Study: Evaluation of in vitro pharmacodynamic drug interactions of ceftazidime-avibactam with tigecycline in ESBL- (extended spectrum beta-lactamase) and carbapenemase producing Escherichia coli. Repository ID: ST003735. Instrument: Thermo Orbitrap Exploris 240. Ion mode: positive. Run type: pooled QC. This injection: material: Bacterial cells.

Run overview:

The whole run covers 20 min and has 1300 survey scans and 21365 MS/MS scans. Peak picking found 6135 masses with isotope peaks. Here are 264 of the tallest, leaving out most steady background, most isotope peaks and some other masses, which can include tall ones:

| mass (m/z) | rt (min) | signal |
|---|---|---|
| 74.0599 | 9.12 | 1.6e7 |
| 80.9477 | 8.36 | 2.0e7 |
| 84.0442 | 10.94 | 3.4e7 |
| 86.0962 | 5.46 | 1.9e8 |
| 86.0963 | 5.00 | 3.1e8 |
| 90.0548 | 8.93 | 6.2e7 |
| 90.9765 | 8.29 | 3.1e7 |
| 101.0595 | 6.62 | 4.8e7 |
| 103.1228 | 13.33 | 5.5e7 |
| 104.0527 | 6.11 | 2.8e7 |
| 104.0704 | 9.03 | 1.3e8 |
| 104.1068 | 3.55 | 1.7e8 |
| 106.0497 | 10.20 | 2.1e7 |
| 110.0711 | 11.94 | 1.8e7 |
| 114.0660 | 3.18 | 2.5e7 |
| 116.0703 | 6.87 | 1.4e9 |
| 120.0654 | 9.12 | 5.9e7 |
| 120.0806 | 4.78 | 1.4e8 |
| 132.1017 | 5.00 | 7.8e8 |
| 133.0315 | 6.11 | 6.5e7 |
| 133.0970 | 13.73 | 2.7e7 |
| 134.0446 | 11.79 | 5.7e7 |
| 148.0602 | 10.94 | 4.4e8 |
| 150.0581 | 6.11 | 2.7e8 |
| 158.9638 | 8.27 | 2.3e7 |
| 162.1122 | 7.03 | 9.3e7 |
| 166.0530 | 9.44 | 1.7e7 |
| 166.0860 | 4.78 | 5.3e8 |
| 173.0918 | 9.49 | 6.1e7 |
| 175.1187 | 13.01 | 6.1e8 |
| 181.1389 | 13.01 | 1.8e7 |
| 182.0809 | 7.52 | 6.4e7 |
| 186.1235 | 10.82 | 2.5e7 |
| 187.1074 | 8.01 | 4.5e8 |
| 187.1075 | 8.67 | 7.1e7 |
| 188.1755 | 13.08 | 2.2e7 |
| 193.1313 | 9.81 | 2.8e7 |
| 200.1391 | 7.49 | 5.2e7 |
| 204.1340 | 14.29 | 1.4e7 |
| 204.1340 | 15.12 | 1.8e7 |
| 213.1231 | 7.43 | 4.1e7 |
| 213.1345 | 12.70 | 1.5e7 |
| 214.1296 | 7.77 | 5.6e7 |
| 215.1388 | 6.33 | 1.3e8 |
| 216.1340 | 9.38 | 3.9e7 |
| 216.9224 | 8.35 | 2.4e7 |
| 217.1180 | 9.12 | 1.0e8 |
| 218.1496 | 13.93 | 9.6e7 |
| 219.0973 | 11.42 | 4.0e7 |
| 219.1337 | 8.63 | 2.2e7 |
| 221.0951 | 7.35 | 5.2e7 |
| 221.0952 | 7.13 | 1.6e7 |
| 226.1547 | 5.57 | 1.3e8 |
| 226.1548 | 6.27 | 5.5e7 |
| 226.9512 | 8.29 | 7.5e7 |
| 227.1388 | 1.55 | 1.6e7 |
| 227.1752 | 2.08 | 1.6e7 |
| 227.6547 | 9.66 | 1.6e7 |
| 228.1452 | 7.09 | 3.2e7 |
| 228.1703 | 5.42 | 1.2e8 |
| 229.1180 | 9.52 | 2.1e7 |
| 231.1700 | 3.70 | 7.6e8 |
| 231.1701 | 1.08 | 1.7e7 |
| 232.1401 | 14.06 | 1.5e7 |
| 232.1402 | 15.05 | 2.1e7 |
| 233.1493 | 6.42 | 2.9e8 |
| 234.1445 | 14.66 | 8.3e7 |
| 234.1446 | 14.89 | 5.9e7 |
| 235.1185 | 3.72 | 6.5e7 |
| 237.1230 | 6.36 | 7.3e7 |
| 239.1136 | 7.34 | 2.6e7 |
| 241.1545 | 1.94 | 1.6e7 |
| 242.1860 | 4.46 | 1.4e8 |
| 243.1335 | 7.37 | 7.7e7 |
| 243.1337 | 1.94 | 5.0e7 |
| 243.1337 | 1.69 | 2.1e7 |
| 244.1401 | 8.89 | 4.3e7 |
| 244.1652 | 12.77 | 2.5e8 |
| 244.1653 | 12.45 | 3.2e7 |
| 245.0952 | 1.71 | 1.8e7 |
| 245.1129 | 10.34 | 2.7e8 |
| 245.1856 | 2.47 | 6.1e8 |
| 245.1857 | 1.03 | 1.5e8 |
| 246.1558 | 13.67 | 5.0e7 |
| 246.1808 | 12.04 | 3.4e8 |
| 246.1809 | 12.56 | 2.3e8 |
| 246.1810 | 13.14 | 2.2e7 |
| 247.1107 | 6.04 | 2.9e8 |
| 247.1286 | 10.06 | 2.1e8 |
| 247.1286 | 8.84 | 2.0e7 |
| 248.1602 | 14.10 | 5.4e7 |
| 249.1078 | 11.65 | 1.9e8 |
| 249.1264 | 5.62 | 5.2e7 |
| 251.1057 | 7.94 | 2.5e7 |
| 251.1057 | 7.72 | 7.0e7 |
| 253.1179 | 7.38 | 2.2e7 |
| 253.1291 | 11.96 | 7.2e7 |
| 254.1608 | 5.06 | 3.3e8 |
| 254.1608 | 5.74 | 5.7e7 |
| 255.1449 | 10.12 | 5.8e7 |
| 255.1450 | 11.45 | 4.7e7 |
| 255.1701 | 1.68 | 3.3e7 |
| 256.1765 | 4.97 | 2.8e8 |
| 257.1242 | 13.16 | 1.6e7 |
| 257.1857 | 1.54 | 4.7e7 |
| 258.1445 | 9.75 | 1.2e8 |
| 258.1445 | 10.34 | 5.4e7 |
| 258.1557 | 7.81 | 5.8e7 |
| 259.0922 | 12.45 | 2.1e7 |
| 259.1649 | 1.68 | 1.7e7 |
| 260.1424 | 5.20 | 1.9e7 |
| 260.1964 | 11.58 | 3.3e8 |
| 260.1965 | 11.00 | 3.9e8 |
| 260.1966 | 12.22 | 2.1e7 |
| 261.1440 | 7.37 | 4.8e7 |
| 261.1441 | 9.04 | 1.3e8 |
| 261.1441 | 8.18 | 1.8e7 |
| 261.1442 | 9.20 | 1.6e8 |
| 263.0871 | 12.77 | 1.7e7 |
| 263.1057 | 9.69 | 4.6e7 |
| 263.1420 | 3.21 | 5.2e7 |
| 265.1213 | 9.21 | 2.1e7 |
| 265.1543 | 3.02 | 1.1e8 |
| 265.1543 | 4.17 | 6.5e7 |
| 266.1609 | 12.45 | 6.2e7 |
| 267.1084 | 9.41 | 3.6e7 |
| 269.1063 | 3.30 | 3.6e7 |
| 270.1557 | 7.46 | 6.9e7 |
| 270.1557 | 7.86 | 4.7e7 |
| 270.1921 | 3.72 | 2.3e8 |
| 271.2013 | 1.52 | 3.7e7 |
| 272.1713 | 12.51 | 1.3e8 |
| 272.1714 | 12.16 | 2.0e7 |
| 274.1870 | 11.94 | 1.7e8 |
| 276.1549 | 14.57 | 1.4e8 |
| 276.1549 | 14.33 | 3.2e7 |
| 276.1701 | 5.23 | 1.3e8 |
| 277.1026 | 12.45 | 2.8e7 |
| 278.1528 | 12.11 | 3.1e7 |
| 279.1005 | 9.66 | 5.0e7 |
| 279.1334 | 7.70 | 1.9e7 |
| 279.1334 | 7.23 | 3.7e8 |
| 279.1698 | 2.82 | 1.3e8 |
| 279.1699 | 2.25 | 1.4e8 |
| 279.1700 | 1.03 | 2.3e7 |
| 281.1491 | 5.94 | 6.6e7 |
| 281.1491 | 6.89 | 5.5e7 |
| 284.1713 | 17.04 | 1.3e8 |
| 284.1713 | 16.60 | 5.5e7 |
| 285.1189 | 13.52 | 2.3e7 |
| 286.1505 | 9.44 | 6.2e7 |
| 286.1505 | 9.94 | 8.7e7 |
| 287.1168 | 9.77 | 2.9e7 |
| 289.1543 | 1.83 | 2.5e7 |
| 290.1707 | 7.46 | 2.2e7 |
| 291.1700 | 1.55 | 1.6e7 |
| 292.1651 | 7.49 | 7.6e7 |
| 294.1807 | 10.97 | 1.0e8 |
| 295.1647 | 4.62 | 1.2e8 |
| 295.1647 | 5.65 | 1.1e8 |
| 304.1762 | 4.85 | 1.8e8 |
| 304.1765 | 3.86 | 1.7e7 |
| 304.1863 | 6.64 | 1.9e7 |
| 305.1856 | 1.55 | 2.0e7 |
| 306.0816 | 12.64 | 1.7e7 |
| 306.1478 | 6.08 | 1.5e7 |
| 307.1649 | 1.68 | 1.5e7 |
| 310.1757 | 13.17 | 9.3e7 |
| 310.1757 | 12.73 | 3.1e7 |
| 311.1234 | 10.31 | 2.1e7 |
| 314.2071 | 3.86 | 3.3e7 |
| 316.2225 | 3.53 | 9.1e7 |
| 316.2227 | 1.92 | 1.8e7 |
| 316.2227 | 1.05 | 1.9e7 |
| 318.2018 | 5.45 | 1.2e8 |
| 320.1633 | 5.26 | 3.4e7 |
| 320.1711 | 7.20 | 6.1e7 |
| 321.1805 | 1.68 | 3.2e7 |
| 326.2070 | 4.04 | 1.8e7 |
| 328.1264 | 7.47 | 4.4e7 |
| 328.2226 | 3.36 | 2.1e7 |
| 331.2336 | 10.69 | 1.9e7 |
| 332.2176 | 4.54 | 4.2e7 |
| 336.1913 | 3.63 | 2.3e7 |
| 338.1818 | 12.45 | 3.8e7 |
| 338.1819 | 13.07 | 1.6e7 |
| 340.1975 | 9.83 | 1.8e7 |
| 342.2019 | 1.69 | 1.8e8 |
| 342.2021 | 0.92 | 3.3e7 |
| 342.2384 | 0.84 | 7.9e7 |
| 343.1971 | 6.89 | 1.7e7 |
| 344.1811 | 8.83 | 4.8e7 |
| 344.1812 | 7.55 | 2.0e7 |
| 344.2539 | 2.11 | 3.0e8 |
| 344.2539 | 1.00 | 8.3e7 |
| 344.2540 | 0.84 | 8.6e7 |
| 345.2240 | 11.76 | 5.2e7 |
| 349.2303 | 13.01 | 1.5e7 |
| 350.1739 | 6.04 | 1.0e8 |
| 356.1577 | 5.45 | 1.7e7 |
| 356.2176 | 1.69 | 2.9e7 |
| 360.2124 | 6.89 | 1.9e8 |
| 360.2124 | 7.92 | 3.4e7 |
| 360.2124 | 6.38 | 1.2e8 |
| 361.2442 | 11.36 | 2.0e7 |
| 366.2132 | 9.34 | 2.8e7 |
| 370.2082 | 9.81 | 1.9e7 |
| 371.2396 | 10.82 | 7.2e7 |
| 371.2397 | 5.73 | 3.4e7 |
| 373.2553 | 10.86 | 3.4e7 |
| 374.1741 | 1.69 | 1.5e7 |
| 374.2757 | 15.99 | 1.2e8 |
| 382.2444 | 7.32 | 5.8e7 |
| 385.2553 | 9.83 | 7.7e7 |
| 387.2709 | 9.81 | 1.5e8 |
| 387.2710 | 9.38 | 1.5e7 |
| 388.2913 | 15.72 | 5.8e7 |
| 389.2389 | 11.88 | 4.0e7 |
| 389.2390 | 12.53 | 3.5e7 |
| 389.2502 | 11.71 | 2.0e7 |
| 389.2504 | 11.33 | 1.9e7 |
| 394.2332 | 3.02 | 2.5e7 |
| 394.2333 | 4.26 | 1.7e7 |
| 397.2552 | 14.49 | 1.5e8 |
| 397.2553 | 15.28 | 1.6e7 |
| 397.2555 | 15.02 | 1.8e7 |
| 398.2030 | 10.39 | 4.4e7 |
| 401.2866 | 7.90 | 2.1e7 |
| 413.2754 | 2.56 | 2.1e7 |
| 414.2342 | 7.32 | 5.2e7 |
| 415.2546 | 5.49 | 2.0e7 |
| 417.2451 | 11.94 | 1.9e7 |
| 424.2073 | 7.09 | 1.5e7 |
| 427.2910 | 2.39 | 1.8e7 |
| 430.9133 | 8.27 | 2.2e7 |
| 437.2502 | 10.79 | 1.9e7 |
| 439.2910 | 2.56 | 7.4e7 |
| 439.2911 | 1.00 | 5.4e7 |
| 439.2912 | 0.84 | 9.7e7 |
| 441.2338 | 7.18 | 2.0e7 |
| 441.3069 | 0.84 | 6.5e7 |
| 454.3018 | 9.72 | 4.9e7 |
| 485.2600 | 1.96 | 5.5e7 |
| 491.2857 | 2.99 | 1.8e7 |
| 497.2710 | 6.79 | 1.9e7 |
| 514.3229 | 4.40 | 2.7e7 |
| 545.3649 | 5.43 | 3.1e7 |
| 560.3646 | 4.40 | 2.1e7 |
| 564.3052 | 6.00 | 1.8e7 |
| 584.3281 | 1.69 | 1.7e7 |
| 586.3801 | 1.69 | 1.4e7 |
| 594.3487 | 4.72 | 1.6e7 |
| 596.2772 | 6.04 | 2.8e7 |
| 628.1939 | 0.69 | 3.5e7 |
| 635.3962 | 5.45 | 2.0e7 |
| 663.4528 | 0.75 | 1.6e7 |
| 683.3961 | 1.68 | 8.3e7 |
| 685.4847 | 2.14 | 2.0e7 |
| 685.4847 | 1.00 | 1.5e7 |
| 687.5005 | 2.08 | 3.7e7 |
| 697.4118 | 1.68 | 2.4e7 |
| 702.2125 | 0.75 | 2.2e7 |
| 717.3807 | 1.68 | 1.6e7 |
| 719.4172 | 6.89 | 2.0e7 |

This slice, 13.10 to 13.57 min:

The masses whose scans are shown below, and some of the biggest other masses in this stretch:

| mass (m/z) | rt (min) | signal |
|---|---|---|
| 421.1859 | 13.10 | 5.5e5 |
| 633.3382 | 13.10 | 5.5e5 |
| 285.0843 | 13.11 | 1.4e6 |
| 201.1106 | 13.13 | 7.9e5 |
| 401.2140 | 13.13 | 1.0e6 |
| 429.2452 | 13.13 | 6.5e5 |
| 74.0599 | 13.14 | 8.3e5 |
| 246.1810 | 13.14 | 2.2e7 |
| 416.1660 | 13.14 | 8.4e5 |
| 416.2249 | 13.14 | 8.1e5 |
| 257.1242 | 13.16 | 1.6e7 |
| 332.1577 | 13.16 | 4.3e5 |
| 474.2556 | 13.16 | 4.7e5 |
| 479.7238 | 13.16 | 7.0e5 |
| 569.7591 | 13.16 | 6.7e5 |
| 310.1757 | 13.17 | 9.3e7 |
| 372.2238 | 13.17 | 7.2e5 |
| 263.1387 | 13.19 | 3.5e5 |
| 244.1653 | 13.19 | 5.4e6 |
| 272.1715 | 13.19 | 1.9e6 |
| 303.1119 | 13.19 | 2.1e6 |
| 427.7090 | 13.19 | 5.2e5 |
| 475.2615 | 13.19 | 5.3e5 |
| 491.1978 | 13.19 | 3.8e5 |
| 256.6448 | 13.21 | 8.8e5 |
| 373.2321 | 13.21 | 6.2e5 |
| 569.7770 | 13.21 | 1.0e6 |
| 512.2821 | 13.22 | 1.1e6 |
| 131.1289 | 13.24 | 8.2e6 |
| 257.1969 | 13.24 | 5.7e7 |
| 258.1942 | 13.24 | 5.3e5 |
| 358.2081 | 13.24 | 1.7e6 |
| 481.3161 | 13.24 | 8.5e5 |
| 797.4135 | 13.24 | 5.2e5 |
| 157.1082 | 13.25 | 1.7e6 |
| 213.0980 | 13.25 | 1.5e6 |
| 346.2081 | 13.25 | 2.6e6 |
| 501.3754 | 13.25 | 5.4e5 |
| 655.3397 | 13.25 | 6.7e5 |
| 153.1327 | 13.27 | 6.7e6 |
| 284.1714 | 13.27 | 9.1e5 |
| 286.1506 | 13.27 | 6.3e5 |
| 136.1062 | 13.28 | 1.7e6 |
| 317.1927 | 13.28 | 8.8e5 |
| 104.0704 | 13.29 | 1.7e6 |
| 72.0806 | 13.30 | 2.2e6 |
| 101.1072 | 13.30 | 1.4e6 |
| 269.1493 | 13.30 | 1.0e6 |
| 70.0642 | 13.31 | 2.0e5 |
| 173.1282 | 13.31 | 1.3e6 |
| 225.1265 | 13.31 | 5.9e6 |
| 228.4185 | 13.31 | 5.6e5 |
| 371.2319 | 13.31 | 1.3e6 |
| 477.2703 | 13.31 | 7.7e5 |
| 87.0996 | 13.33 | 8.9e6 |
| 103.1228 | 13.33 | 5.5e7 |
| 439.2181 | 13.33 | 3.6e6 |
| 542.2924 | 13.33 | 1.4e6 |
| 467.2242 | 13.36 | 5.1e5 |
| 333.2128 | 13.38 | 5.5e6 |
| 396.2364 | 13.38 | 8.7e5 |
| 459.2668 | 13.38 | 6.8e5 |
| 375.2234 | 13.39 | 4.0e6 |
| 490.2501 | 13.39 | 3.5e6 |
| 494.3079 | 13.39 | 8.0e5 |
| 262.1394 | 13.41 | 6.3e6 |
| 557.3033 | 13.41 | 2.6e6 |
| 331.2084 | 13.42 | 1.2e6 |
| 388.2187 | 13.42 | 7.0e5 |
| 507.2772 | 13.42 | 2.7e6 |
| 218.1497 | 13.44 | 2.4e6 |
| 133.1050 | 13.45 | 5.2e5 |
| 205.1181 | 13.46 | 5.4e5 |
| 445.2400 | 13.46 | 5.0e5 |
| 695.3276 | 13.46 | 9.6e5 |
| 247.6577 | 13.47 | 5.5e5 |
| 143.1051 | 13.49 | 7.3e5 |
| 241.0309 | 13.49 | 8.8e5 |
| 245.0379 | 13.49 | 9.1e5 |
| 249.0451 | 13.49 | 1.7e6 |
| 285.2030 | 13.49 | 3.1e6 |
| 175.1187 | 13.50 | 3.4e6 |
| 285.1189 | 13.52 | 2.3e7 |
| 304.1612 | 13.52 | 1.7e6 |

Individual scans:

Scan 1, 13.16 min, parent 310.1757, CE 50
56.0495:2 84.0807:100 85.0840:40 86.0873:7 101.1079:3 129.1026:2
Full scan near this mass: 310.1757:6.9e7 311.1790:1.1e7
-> [M+H]+ of C15H23N3O4; a weak lead is H-Lys-Tyr-OH, NCCCCC(N)C(=O)NC(Cc1ccc(O)cc1)C(=O)O or something close to it.
Peak assignments: 84.0807 C5H10N+
Candidates for C15H23N3O4 [M+H]+, with the chance of each: H-Lys-Tyr-OH, NCCCCC(N)C(=O)NC(Cc1ccc(O)cc1)C(=O)O, p=0.41; tyrosyllysine, NCCCCC(NC(=O)C(N)Cc1ccc(O)cc1)C(=O)O, p=0.07; something else, p=0.52

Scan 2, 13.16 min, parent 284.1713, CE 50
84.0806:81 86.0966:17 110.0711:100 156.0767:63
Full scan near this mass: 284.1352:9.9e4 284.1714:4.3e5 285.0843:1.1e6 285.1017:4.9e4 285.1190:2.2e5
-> [M+H]+ of C12H21N5O3; probably lysylhistidine, NCCCCC(N)C(=O)NC(Cc1cnc[nH]1)C(=O)O or a near isomer.
Peak assignments: 84.0806 C5H10N+; 86.0966 C5H12N+; 110.0711 C5H8N3+; 156.0767 C6H10N3O2+

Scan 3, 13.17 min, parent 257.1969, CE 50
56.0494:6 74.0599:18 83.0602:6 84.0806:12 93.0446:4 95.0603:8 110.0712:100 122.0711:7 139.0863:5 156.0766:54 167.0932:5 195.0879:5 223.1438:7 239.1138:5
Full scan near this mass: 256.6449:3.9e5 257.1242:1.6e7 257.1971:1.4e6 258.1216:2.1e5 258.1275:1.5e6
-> Tentative composition C12H25N4O2+. The spectrum may be mixed.
Peak assignments: 56.0494 C3H6N+; 74.0599 C3H8NO+; 83.0602 C4H7N2+; 84.0806 C5H10N+; 95.0603 C5H7N2+; 110.0712 C5H8N3+; 122.0711 C6H8N3+; 139.0863 C7H11N2O+; 156.0766 C6H10N3O2+

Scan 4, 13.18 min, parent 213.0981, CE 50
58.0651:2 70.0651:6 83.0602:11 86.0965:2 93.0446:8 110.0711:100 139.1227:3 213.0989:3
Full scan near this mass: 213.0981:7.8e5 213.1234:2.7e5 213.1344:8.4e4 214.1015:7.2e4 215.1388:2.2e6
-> [M+H]+ of C8H12N4O3; a weak lead is Histidylglycine, NC(Cc1c[nH]cn1)C(=O)NCC(=O)O or something close to it.
Peak assignments: 70.0651 C4H8N+; 83.0602 C4H7N2+; 93.0446 C5H5N2+; 110.0711 C5H8N3+; 213.0989 precursor

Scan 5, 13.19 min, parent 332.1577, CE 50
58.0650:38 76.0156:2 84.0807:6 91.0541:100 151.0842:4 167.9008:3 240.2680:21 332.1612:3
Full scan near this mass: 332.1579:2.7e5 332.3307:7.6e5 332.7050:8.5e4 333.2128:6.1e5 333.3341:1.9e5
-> Comes out with scan 1, and together they fit one molecule, C15H23N3O4, as [M+H]+ there and [M+Na]+ here. [M+Na]+ of C15H23N3O4; a weak lead is H-Lys-Tyr-OH, NCCCCC(N)C(=O)NC(Cc1ccc(O)cc1)C(=O)O or something close to it. Likely class: Carboxylic acids and derivatives. Another ion of the same compound would help confirm this. The spectrum may be mixed.
Peak assignments: 58.0650 C3H8N+; 84.0807 C5H10N+; 91.0541 C7H7+; 332.1612 precursor

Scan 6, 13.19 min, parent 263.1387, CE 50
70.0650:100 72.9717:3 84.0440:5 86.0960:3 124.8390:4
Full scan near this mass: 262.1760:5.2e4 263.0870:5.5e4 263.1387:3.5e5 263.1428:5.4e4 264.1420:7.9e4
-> Tentative composition C14H19N2O3+.
Peak assignments: 70.0650 C4H8N+; 84.0440 C4H6NO+

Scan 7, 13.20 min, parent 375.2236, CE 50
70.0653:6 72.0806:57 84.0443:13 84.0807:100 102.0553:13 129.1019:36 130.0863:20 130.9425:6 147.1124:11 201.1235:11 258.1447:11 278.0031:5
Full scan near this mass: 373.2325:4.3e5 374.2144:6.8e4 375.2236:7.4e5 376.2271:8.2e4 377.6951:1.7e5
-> [M+H]+ of C16H30N4O6; a weak lead is glutamylvalyllysine, CC(C)C(NC(=O)C(N)CCC(=O)O)C(=O)NC(CCCCN)C(=O)O or something close to it. Likely class: Polypeptides.
Peak assignments: 70.0653 C4H8N+; 72.0806 C4H10N+; 84.0443 C4H6NO+; 84.0807 C5H10N+; 102.0553 C4H8NO2+; 129.1019 C6H13N2O+; 130.0863 C6H12NO2+; 147.1124 C6H15N2O2+; 201.1235 C9H17N2O3+; 258.1447 C11H20N3O4+
Candidates for C16H30N4O6 [M+H]+, with the chance of each: glutamylvalyllysine, CC(C)C(NC(=O)C(N)CCC(=O)O)C(=O)NC(CCCCN)C(=O)O, p=0.35; something else, p=0.65

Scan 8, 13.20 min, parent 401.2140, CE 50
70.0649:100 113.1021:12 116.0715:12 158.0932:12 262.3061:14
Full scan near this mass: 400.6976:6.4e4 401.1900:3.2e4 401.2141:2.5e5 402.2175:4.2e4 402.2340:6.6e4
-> Ion C16H29N6O6+, likely [M+H]+ of C16H28N6O6; structure open. This scan alone may not settle the call.
Peak assignments: 70.0649 C4H8N+; 116.0715 C5H10NO2+

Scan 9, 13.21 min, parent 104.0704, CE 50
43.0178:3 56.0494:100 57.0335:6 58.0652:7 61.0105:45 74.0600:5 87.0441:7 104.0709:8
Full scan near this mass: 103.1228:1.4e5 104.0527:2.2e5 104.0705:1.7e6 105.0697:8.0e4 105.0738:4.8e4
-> Ion C4H10NO2+, likely [M+H]+ of C4H9NO2; structure open.
Peak assignments: 56.0494 C3H6N+; 57.0335 C3H5O+; 58.0652 C3H8N+; 74.0600 C3H8NO+; 87.0441 C4H7O2+; 104.0709 precursor
Candidates for C4H9NO2 [M+H]+, with the chance of each: (3-aminooxetan-3-yl)methanol, NC1(CO)COC1, p=0.11; something else, p=0.89

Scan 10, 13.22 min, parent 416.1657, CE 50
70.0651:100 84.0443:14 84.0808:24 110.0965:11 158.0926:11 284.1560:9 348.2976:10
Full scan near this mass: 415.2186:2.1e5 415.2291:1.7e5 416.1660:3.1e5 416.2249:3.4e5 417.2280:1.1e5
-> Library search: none. Candidate ion formulas, none certain: C17H26N3O9+, score 0.85. If right, neutral C17H25N3O9, [M+H]+. If C17H26N3O9+: fragment formulas: 158.0926 C6H12N3O2+, 110.0965 C7H12N+, 84.0808 C5H10N+, 84.0443 C4H6NO+, 70.0651 C4H8N+. The spectrum may be mixed.

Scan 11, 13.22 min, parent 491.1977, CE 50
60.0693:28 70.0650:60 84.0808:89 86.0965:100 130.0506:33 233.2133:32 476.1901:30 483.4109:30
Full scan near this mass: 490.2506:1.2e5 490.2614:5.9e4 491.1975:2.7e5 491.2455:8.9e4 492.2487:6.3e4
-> Ion C19H31N4O11+, likely [M+H]+ of C19H30N4O11; structure open. This scan alone may not settle the call.
Peak assignments: 70.0650 C4H8N+; 84.0808 C5H10N+; 86.0965 C5H12N+; 130.0506 C5H8NO3+; 233.2133 C16H27N+•
Candidates for C19H30N4O11 [M+H]+, with the chance of each: CC(C)CC(N)C(=O)NC(CC(=O)O)C(=O)NC(CC(=O)O)C(=O)NC(CCC(=O)O)C(=O)O (in silico), p=0.12; Asp-Leu-Glu-Asp, CC(C)CC(NC(=O)C(N)CC(=O)O)C(=O)NC(CCC(=O)O)C(=O)NC(CC(=O)O)C(=O)O, p=0.04; something else, p=0.84

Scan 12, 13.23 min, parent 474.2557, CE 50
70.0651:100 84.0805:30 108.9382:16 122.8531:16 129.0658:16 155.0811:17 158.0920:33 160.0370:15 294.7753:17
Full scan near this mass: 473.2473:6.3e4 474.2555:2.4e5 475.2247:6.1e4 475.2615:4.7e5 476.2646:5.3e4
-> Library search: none. No formula scored well. By mass alone: 158.0920 C6H12N3O2+, 155.0811 C7H11N2O2+, 129.0658 C5H9N2O2+, 84.0805 C5H10N+, 70.0651 C4H8N+.

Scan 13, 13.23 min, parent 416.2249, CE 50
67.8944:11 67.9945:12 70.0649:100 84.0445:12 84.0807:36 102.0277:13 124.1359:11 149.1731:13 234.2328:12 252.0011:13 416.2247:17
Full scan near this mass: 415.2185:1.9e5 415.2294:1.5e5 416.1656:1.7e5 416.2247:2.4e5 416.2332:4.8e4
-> Ion C16H30N7O6+, likely [M+H]+ of C16H29N7O6; structure open. This scan alone may not settle the call.
Peak assignments: 70.0649 C4H8N+; 84.0445 C4H6NO+; 84.0807 C5H10N+; 416.2247 precursor

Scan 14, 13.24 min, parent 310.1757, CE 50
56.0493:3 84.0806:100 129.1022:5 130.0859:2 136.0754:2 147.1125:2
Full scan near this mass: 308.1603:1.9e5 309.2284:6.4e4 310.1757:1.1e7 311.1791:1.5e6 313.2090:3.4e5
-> [M+H]+ of C15H23N3O4; a weak lead is H-Lys-Tyr-OH, NCCCCC(N)C(=O)NC(Cc1ccc(O)cc1)C(=O)O or something close to it. Likely class: Carboxylic acids and derivatives.
Peak assignments: 84.0806 C5H10N+; 129.1022 C6H13N2O+
Candidates for C15H23N3O4 [M+H]+, with the chance of each: H-Lys-Tyr-OH, NCCCCC(N)C(=O)NC(Cc1ccc(O)cc1)C(=O)O, p=0.47; tyrosyllysine, NCCCCC(NC(=O)C(N)Cc1ccc(O)cc1)C(=O)O, p=0.07; something else, p=0.46

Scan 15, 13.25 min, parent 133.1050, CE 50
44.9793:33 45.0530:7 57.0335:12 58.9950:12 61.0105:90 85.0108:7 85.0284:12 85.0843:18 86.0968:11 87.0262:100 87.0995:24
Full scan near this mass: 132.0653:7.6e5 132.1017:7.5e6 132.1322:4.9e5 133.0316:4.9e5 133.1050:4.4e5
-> Composition C6H14NO2+; not identified further. What was isolated is the M+1 isotope of that ion. The spectrum may be mixed.

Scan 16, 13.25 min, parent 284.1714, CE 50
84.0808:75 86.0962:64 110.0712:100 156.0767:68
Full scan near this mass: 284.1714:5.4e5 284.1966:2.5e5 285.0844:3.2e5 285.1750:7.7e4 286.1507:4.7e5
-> [M+H]+ of C12H21N5O3; a weak lead is lysylhistidine, NCCCCC(N)C(=O)NC(Cc1cnc[nH]1)C(=O)O or something close to it.
Peak assignments: 84.0808 C5H10N+; 86.0962 C5H12N+; 110.0712 C5H8N3+; 156.0767 C6H10N3O2+

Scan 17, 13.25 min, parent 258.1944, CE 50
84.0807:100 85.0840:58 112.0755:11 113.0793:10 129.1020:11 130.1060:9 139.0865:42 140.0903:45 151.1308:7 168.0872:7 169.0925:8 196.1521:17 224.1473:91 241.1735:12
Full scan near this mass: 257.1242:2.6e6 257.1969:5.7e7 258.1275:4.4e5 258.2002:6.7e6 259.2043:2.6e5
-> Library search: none. No formula scored well. By mass alone: 84.0807 C5H10N+. The spectrum may be mixed.

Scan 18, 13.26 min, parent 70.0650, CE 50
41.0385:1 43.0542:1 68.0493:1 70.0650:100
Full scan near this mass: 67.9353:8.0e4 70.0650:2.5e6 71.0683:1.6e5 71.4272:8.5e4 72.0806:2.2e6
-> Composition C4H8N+; not identified further. Possibly formed in the source.
Peak assignments: 41.0385 C3H5+; 43.0542 C3H7+; 70.0650 precursor

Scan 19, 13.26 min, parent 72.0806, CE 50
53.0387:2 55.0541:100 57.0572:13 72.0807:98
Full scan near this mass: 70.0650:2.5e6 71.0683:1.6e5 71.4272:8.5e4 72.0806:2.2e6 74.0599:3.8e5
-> Composition C4H10N+; not identified further. Possibly formed in the source.
Peak assignments: 55.0541 C4H7+; 72.0807 precursor

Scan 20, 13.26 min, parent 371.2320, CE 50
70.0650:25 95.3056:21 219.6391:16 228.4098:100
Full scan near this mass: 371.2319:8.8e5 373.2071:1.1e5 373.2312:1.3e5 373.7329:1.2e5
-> Tentative composition C22H31N2O3+. This scan alone may not settle the call. Much of the strong signal is not assigned to this ion.

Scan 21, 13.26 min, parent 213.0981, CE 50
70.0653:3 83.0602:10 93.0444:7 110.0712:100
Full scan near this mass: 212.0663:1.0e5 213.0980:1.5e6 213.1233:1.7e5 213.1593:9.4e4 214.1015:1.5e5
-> [M+H]+ of C8H12N4O3; probably Histidylglycine, NC(Cc1c[nH]cn1)C(=O)NCC(=O)O or a near isomer. Likely class: Carboxylic acids and derivatives.
Peak assignments: 83.0602 C4H7N2+; 93.0444 C5H5N2+; 110.0712 C5H8N3+

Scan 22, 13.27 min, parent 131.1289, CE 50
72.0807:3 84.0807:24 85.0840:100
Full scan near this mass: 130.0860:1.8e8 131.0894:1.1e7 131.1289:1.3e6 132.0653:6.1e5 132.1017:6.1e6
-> Composition C5H15N4+; not identified further. Much of the strong signal is not assigned to this ion. The spectrum may be mixed.

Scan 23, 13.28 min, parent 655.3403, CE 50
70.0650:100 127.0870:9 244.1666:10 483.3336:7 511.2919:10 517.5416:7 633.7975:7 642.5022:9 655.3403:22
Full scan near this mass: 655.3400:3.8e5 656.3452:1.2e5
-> Tentative composition C28H47N8O10+. Likely class: Polypeptides.
Peak assignments: 70.0650 C4H8N+; 127.0870 C6H11N2O+; 655.3403 precursor

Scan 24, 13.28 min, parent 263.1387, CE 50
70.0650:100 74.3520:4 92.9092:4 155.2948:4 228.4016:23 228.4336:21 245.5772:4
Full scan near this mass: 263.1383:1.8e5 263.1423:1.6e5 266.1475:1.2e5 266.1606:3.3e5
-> Ion C14H19N2O3+, likely [M+H]+ of C14H18N2O3; structure open. This scan alone may not settle the call.
Peak assignments: 70.0650 C4H8N+
Candidates for C14H18N2O3 [M+H]+, with the chance of each: Prolylyphenylalanine, O=C(O)C(Cc1ccccc1)NC(=O)C1CCCN1, p=0.29; something else, p=0.71

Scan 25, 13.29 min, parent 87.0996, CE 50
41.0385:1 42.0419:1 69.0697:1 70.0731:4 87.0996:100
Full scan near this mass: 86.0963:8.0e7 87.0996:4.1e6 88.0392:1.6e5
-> Composition C5H12N+; not identified further. What was isolated is the M+1 isotope of that ion.

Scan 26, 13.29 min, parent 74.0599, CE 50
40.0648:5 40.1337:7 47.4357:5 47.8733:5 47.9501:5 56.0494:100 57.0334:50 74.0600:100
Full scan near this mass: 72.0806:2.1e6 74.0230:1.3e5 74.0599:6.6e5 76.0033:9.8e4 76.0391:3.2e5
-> Ion C3H8NO+, likely [M+H]+ of C3H7NO; structure open.
Peak assignments: 56.0494 C3H6N+; 57.0334 C3H5O+; 74.0600 precursor
Candidates for C3H7NO [M+H]+, with the chance of each: 2-aminoprop-2-en-1-ol, C=C(N)CO, p=0.08; Propanamide, CCC(N)=O, p=0.07; N-Methylacetamide, CNC(C)=O, p=0.07; Aminoacetone, CC(=O)CN, p=0.05; 3-aminoprop-2-en-1-ol, NC=CCO, p=0.03; something else, p=0.70

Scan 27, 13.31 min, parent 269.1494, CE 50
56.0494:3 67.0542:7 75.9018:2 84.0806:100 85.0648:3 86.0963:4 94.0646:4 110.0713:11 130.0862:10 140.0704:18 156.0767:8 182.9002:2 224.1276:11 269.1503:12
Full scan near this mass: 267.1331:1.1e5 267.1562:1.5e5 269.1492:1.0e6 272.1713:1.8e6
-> Tentative composition C13H21N2O4+.
Peak assignments: 67.0542 C5H7+; 84.0806 C5H10N+; 86.0963 C5H12N+; 130.0862 C6H12NO2+; 140.0704 C7H10NO2+; 224.1276 C12H18NO3+; 269.1503 precursor

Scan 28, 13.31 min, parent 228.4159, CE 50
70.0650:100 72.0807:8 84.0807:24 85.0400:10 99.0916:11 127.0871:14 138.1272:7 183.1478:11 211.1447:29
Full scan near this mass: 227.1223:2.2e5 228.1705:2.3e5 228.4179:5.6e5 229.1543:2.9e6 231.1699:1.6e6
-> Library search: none. No formula scored well.

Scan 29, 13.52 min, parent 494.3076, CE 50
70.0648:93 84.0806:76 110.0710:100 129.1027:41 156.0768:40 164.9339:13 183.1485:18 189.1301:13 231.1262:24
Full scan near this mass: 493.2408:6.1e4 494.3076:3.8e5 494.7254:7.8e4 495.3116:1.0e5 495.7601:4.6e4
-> Composition C23H40N7O5+; not identified further.
Peak assignments: 70.0648 C4H8N+; 84.0806 C5H10N+; 110.0710 C5H8N3+; 129.1027 C6H13N2O+; 156.0768 C6H10N3O2+; 183.1485 C10H19N2O+

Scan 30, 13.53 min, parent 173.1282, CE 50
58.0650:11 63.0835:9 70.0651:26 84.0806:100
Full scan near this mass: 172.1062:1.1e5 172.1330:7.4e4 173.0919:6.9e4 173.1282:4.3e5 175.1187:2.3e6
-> Ion C8H17N2O2+, likely [M+H]+ of C8H16N2O2; structure open.
Peak assignments: 58.0650 C3H8N+; 70.0651 C4H8N+; 84.0806 C5H10N+

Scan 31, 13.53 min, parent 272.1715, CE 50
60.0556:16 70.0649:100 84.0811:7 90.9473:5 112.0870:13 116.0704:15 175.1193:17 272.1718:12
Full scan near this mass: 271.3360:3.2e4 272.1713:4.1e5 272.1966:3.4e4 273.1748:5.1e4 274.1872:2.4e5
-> Ion C11H22N5O3+, likely [M+H]+ of C11H21N5O3; structure open. Likely class: Carboxylic acids and derivatives.
Peak assignments: 70.0649 C4H8N+; 84.0811 C5H10N+; 112.0870 C5H10N3+; 116.0704 C5H10NO2+; 175.1193 C6H15N4O2+; 272.1718 precursor
Candidates for C11H21N5O3 [M+H]+, with the chance of each: NC(N)=NCCCC(N)C(=O)N1CCCC1C(=O)O, p=0.40; Prolylarginine, N=C(N)NCCCC(NC(=O)C1CCCN1)C(=O)O, p=0.07; something else, p=0.53

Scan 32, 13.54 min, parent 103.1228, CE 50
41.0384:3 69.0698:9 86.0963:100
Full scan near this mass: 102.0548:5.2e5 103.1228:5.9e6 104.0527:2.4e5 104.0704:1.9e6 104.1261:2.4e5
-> [M+H]+ of C5H14N2: Cadaverine, NCCCCCN.
Peak assignments: 86.0963 C5H12N+
Candidates for C5H14N2 [M+H]+, with the chance of each: Cadaverine, NCCCCCN, p=0.91; something else, p=0.09

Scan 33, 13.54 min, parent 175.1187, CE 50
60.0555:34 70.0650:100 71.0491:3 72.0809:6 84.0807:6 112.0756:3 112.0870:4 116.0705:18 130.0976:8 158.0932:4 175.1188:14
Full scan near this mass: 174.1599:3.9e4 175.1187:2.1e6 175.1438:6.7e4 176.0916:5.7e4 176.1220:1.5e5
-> Putatively Arginine (C6H14N4O2, [M+H]+): N=C(N)NCCCC(N)C(=O)O Regioisomers cannot be ruled out by MS2.
Peak assignments: 70.0650 C4H8N+; 71.0491 C4H7O+; 72.0809 C4H10N+; 112.0870 C5H10N3+; 116.0705 C5H10NO2+ (*CCCC(N)C(=O)O); 130.0976 C5H12N3O+; 158.0932 C6H12N3O2+; 175.1188 precursor

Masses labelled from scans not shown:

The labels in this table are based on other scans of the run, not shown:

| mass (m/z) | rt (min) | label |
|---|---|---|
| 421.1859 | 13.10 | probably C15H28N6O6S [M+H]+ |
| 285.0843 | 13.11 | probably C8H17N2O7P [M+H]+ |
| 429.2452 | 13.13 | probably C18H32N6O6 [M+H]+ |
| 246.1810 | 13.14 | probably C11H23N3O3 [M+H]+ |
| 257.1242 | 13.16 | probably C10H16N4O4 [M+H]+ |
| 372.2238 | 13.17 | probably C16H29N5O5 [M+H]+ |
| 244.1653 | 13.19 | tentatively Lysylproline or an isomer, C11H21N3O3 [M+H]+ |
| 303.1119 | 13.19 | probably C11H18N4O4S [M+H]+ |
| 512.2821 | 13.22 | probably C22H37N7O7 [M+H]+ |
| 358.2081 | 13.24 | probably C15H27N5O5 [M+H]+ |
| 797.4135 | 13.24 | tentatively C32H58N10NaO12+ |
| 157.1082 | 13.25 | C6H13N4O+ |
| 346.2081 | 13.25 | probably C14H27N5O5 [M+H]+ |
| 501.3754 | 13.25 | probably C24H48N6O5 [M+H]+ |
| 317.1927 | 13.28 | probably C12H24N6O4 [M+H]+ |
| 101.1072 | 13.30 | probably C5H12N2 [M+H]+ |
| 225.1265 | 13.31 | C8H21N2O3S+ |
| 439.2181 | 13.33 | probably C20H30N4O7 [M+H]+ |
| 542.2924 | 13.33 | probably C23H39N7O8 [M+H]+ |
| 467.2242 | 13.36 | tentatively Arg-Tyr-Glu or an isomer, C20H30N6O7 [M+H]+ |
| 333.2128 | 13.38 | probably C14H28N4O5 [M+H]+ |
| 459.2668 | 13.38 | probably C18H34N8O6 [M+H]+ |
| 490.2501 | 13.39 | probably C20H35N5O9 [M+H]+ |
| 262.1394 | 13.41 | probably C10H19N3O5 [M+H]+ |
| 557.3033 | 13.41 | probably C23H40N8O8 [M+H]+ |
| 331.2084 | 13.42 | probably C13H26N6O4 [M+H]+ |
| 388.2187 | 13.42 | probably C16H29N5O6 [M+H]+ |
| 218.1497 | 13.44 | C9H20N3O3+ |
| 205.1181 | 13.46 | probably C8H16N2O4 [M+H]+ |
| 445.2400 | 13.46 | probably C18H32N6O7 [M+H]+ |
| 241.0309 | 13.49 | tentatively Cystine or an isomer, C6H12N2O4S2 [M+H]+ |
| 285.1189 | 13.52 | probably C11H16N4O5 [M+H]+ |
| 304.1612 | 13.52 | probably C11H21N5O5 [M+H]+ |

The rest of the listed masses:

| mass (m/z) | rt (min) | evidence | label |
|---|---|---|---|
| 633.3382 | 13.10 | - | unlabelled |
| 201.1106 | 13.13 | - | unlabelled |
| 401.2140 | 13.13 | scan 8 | probably C16H28N6O6 [M+H]+ |
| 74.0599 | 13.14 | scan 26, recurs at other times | probably C3H7NO [M+H]+ (perhaps background, or a peak's tail) |
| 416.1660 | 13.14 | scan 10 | unlabelled |
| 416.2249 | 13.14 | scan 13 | probably C16H29N7O6 [M+H]+ |
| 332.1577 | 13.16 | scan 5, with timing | probably [M+Na]+ of the molecule that gives 310.1757 (tentatively H-Lys-Tyr-OH or an isomer) |
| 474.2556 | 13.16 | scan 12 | unlabelled |
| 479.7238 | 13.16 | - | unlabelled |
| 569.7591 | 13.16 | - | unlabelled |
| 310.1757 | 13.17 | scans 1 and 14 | tentatively H-Lys-Tyr-OH or an isomer, C15H23N3O4 [M+H]+ |
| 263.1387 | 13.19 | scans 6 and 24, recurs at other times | probably C14H18N2O3 [M+H]+ (perhaps background, or a peak's tail) |
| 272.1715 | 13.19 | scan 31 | probably C11H21N5O3 [M+H]+ |
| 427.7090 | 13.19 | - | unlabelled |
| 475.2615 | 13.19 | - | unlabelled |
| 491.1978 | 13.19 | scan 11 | probably C19H30N4O11 [M+H]+ |
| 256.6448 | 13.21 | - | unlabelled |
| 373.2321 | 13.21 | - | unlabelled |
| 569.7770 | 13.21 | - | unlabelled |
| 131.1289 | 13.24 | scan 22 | probably C5H15N4+ (the spectrum may be mixed) |
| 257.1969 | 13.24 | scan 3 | tentatively C12H25N4O2+ (the spectrum may be mixed) |
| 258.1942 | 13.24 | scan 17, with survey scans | probably an isotope peak of 257.1969 |
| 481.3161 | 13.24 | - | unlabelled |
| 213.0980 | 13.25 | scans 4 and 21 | likely Histidylglycine or an isomer, C8H12N4O3 [M+H]+ |
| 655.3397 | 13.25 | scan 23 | tentatively C28H47N8O10+ |
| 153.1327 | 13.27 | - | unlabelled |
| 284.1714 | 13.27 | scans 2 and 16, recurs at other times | likely lysylhistidine or an isomer, C12H21N5O3 [M+H]+ (perhaps background, or a peak's tail) |
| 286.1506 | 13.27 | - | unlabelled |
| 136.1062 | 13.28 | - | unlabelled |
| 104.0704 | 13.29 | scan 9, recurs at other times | probably C4H9NO2 [M+H]+ (perhaps background, or a peak's tail) |
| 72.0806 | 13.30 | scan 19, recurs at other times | C4H10N+ (perhaps background, or a peak's tail) |
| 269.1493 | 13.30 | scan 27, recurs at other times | tentatively C13H21N2O4+ (perhaps background, or a peak's tail) |
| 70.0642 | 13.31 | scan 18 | C4H8N+ |
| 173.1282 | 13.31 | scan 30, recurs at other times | probably C8H16N2O2 [M+H]+ (perhaps background, or a peak's tail) |
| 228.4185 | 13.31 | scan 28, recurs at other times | unlabelled (perhaps background, or a peak's tail) |
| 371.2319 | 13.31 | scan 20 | tentatively C22H31N2O3+ (the spectrum may be mixed) |
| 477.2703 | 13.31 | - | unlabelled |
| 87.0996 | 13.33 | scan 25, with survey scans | probably an isotope peak of 86.0963 |
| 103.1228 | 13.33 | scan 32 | Cadaverine, C5H14N2 [M+H]+ |
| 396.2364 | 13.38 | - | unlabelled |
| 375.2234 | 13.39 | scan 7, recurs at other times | tentatively glutamylvalyllysine or an isomer, C16H30N4O6 [M+H]+ (perhaps background, or a peak's tail) |
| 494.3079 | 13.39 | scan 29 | C23H40N7O5+ |
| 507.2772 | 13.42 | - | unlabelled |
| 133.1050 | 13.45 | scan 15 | perhaps an isotope peak of C6H14NO2+ |
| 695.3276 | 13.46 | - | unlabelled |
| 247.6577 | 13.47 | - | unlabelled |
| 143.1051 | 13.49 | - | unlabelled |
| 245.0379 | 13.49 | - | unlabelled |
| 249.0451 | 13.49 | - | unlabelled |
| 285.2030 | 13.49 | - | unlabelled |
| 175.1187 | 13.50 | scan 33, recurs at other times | putatively Arginine, C6H14N4O2 [M+H]+ (perhaps background, or a peak's tail) |

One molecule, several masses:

- At 13.17 min, 2 masses probably come from one molecule, tentatively H-Lys-Tyr-OH or an isomer (C15H23N3O4): 310.1757 [M+H]+ and 332.1577 [M+Na]+.